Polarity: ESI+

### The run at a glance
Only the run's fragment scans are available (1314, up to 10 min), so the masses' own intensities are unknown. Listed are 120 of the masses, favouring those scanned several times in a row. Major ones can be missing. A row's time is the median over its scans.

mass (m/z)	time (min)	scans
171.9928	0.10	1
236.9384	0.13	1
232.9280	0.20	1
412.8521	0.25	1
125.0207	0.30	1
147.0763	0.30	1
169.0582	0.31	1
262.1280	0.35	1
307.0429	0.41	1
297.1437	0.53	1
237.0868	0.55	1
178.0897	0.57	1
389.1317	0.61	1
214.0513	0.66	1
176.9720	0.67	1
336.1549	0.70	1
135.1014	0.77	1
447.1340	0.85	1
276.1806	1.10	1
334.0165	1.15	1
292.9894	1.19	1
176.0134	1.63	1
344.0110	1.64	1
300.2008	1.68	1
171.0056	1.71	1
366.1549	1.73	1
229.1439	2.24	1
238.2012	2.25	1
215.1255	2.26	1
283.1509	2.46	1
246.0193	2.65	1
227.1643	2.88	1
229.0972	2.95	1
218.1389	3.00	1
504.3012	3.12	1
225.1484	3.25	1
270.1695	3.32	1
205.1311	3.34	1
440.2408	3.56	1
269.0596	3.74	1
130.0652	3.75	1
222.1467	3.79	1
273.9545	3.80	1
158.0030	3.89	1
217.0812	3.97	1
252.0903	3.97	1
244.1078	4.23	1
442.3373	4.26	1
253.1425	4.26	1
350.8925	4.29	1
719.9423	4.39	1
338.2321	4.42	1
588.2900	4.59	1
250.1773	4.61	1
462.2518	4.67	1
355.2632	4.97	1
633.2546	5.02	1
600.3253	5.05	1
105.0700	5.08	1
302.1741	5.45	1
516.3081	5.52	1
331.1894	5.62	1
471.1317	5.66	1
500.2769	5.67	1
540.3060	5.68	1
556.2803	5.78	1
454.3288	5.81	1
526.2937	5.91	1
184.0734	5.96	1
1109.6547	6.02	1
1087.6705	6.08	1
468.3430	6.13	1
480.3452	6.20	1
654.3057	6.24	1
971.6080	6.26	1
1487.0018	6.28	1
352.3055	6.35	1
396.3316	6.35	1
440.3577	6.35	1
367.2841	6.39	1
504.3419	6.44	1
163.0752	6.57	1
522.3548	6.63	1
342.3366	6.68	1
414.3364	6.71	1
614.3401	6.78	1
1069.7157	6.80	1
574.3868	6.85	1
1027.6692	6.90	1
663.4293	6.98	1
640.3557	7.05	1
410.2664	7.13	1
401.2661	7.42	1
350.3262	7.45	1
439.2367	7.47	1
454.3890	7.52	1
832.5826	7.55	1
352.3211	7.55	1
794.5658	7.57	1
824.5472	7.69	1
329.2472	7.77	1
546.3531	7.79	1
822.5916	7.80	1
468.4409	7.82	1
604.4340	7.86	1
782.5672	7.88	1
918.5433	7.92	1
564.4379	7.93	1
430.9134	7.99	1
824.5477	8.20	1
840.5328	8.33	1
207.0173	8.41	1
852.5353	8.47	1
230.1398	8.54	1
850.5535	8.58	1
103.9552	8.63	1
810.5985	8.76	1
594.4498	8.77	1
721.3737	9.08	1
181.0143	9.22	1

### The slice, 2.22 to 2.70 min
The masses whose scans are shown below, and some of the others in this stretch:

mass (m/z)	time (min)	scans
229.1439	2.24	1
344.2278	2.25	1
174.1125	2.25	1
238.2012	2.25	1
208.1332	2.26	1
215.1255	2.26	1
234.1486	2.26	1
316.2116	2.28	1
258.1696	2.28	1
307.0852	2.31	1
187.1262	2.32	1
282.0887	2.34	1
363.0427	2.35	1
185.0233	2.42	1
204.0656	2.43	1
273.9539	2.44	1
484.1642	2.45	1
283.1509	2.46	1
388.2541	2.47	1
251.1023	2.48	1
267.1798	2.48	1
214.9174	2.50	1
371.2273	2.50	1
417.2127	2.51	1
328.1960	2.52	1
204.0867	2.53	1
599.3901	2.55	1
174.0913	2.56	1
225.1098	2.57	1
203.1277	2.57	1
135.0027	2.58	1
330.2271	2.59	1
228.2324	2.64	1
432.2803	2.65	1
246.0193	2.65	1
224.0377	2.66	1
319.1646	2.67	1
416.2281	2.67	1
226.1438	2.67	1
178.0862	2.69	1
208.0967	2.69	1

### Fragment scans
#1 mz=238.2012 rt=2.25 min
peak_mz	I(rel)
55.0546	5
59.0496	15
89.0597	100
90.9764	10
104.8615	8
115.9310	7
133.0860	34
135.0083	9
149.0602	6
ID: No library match. No formula scored well.

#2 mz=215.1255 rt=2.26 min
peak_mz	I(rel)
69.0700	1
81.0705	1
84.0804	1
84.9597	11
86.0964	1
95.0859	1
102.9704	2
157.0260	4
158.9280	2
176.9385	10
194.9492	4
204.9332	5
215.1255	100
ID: Reads as inorganic or metal-containing ion. A better scan would help confirm this.

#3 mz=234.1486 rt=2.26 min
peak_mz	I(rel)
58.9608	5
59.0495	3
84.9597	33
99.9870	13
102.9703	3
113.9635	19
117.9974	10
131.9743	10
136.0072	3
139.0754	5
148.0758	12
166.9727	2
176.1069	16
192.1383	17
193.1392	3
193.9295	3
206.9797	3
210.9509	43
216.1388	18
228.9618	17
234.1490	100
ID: The ion is C14H20NO2+. A better scan would help confirm this.

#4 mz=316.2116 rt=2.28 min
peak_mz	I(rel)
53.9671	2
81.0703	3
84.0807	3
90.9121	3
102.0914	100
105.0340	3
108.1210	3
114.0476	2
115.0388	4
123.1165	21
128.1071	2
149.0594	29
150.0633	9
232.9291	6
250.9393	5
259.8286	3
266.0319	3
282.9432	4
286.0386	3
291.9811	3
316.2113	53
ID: Ion C16H30NO5+, likely [M+H]+ of C16H29NO5; structure open. Class: Fatty Acyls.
Structure candidates for C16H29NO5 [M+H]+, most likely first: COC(=O)CCC(=O)OCCN1C(C)(C)CC(O)CC1(C)C 0.21 | COC(=O)CCC(=O)OC1CC(C)(C)N(CCO)C(C)(C)C1 (in silico) 0.06 | none of these 0.73
Peaks: 102.0914 = C5H12NO+ | 123.1165 = C9H15+ | 149.0594 = C9H9O2+ | 316.2113 = C16H30NO5+ (precursor)

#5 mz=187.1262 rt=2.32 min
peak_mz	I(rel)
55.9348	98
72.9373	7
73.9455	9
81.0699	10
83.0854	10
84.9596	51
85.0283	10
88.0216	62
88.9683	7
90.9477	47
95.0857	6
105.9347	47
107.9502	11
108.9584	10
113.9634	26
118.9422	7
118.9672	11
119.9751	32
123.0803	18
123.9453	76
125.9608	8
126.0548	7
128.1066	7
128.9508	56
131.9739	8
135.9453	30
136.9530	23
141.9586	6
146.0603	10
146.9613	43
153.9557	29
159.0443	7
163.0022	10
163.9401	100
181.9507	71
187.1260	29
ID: Reads as inorganic or metal-containing ion. A better scan would help confirm this.

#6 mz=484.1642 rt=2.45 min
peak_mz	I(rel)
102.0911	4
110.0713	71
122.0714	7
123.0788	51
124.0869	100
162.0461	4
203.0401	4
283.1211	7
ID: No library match. Candidate ion formulas, none certain: C23H26N5O5S+, score 0.16. By mass alone: 124.0869 C6H10N3+, 122.0714 C6H8N3+, 110.0713 C5H8N3+.

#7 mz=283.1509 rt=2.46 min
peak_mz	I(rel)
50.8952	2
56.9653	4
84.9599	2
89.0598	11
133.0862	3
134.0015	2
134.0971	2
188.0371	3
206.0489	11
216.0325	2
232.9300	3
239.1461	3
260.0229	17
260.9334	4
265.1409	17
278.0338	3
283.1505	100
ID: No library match. No formula scored well. Neutral losses: H2O to 265.1409. By mass alone: 133.0862 C6H13O3+, 89.0598 C4H9O2+.

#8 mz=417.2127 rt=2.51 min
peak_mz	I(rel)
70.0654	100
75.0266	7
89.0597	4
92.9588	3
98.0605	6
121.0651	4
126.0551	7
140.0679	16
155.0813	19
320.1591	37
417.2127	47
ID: Ion C21H29N4O5+, likely [M+H]+ of C21H28N4O5; structure open.
Structure candidates for C21H28N4O5 [M+H]+, most likely first: O=C(CNC(=O)C1CCCN1C(=O)C1CCCN1)NC(Cc1ccccc1)C(=O)O (in silico) 0.13 | O=C(O)C(Cc1ccccc1)NC(=O)C1CCCN1C(=O)CNC(=O)C1CCCN1 (in silico) 0.07 | none of these 0.80
Peaks: 70.0654 = C4H8N+ | 98.0605 = C5H8NO+ | 121.0651 = C8H9O+ | 126.0551 = C6H8NO2+ | 155.0813 = C7H11N2O2+ | 417.2127 = C21H29N4O5+ (precursor)

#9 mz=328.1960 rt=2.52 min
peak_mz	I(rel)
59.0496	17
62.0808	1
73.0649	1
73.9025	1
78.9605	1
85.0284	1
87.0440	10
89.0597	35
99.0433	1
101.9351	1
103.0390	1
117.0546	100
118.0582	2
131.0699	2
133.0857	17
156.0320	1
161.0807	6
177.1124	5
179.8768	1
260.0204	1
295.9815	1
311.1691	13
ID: [M+NH4]+ of C13H26O8, probably COC(=O)COCCOCCOCCOCCOCCO.
Structure candidates for C13H26O8 [M+NH4]+, most likely first: COC(=O)COCCOCCOCCOCCOCCO 0.72 | none of these 0.28
Peaks: 59.0496 = C3H7O+ | 87.0440 = C4H7O2+ | 89.0597 = C4H9O2+ | 117.0546 = C5H9O3+ | 133.0857 = C6H13O3+ | 161.0807 = C7H13O4+ | 177.1124 = C8H17O4+ | 311.1691 = C13H27O8+

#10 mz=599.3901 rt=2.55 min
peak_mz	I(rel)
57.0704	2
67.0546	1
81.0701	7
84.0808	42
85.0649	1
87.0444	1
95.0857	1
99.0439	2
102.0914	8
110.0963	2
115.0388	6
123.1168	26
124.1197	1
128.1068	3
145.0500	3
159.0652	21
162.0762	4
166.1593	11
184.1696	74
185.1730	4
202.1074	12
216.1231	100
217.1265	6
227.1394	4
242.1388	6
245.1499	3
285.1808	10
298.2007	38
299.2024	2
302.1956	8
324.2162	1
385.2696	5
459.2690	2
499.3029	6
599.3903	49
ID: Tentative composition C31H55N2O9+.
Peaks: 81.0701 = C6H9+ | 84.0808 = C5H10N+ | 102.0914 = C5H12NO+ | 115.0388 = C5H7O3+ | 123.1168 = C9H15+ | 159.0652 = C7H11O4+ | 162.0762 = C6H12NO4+ | 166.1593 = C11H20N+ | 184.1696 = C11H22NO+ | 202.1074 = C9H16NO4+ | 216.1231 = C10H18NO4+ | 242.1388 = C12H20NO4+ | 285.1808 = C14H25N2O4+ | 298.2007 = C16H28NO4+ | 302.1956 = C15H28NO5+ | 385.2696 = C20H37N2O5+ | 499.3029 = C25H43N2O8+ | 599.3903 = C31H55N2O9+ (precursor)

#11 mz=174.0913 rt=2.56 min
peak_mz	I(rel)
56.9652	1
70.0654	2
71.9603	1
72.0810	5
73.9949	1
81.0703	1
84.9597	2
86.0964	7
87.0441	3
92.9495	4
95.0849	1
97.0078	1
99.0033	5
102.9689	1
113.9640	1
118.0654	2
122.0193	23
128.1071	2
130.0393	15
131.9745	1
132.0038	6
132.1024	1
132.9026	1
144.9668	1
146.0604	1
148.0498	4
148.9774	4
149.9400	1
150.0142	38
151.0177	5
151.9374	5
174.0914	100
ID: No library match. No formula scored well.

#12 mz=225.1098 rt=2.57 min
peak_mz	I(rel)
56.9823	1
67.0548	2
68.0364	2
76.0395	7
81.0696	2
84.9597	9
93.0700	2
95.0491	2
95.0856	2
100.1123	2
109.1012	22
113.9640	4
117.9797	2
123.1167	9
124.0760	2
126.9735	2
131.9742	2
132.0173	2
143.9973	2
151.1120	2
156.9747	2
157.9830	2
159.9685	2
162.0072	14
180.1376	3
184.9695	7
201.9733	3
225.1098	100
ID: The ion is C10H18NaO4+. This ion alone may not settle the call.

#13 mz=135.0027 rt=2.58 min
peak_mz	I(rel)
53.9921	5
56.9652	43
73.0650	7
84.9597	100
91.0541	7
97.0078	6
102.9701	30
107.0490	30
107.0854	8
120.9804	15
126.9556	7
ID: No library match. No formula scored well.

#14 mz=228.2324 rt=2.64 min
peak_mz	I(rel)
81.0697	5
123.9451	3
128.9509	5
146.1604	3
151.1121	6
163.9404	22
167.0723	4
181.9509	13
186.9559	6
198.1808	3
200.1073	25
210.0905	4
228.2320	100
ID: Reads as inorganic or metal-containing ion. A better scan would help confirm this.

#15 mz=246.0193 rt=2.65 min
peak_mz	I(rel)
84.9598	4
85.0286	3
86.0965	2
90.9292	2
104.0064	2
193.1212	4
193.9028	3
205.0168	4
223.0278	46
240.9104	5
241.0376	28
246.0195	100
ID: Reads as metal adduct ion.

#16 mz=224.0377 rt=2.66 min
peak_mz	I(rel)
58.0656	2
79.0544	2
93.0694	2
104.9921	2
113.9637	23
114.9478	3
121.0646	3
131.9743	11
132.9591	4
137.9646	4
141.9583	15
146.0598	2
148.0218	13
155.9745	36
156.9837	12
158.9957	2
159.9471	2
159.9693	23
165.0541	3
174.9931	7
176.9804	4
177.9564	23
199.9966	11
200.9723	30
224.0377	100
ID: Reads as inorganic or metal-containing ion.

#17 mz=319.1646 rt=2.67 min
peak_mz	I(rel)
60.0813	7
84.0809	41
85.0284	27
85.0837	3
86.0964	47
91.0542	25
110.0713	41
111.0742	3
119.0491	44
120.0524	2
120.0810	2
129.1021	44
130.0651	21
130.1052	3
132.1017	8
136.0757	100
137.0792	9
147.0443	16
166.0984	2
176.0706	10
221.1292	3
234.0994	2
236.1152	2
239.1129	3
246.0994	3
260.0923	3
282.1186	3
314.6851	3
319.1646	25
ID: Tentatively C[N+](C)(C)CC(CC(=O)[O-])OC(=O)Cc1c[nH]c2ccccc12 (C17H22N2O4, [M+H]+). A better scan would help confirm this.
Structure candidates for C17H22N2O4 [M+H]+, most likely first: C[N+](C)(C)CC(CC(=O)[O-])OC(=O)Cc1c[nH]c2ccccc12 0.63 | none of these 0.37
Peaks: 60.0813 = C3H10N+ | 84.0809 = C5H10N+ | 85.0284 = C4H5O2+ | 86.0964 = C5H12N+ | 91.0542 = C7H7+ | 119.0491 = C8H7O+ | 129.1021 = C6H13N2O+ | 130.0651 = C9H8N+ | 132.1017 = C6H14NO2+ | 136.0757 = C8H10NO+ | 147.0443 = C9H7O2+ | 176.0706 = C10H10NO2+ | 319.1646 = C17H23N2O4+ (precursor)

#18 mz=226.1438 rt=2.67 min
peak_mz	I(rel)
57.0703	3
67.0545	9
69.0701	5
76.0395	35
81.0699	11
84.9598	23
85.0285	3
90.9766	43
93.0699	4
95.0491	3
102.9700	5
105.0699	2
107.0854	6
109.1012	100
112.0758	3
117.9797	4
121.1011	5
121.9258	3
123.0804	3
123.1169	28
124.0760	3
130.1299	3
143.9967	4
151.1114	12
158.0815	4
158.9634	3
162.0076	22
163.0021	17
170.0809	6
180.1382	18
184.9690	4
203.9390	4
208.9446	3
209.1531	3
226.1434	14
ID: Ion C12H20NO3+, likely [M+H]+ of C12H19NO3; structure open. Class: Carboxylic acids and derivatives.
Peaks: 67.0545 = C5H7+ | 69.0701 = C5H9+ | 76.0395 = C2H6NO2+ | 81.0699 = C6H9+ | 93.0699 = C7H9+ | 107.0854 = C8H11+ | 109.1012 = C8H13+ | 121.1011 = C9H13+ | 123.1169 = C9H15+ | 151.1114 = C10H15O+ | 158.0815 = C7H12NO3+ | 170.0809 = C8H12NO3+ | 180.1382 = C11H18NO+ | 226.1434 = C12H20NO3+ (precursor)

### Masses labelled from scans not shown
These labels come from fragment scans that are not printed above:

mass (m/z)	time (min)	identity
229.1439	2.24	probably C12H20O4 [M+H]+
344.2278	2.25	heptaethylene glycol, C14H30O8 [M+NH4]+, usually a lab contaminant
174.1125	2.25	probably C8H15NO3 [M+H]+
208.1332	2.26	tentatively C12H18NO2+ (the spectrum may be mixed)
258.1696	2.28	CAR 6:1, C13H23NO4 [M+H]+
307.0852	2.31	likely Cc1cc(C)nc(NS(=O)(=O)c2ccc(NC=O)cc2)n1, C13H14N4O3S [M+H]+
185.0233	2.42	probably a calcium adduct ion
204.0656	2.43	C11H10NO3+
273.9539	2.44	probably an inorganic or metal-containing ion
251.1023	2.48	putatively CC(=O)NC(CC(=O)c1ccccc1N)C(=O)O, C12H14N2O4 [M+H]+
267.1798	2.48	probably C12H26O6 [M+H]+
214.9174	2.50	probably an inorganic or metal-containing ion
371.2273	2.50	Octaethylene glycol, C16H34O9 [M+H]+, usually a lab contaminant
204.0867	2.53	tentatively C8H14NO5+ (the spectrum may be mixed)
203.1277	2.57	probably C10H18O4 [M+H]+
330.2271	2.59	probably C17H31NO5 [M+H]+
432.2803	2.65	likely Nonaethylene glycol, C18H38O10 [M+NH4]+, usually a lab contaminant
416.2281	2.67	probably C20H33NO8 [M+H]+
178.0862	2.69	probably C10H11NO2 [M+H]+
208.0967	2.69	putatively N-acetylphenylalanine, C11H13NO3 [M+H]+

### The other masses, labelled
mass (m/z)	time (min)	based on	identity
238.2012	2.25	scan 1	not assigned
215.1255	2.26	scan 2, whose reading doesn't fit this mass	not assigned
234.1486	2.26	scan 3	probably C14H20NO2+
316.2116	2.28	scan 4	probably C16H29NO5 [M+H]+
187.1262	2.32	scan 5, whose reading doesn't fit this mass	not assigned
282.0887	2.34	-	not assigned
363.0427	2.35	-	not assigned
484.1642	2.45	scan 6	not assigned
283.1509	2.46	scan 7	not assigned
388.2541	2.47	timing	probably [M+NH4]+ of the molecule that gives 371.2273 (Octaethylene glycol), usually a lab contaminant
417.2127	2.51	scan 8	probably C21H28N4O5 [M+H]+
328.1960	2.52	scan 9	likely COC(=O)COCCOCCOCCOCCOCCO, C13H26O8 [M+NH4]+, usually a lab contaminant
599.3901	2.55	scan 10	tentatively C31H55N2O9+
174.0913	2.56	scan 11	not assigned
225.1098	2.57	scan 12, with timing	probably [M+Na]+ of the molecule that gives 203.1277 (C10H18O4)
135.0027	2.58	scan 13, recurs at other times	not assigned (perhaps background, or a peak's tail)
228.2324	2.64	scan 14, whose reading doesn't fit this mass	not assigned
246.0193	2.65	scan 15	probably a metal adduct ion
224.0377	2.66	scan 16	probably an inorganic or metal-containing ion
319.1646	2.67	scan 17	tentatively C[N+](C)(C)CC(CC(=O)[O-])OC(=O)Cc1c[nH]c2ccccc12, C17H22N2O4 [M+H]+
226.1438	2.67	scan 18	probably C12H19NO3 [M+H]+

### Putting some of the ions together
- At 2.50 min, 2 masses probably come from one molecule, Octaethylene glycol (C16H34O9), usually a lab contaminant: 371.2273 [M+H]+ and 388.2541 [M+NH4]+.
- At 2.57 min, 2 masses probably come from one molecule, C10H18O4: 203.1277 [M+H]+ and 225.1098 [M+Na]+.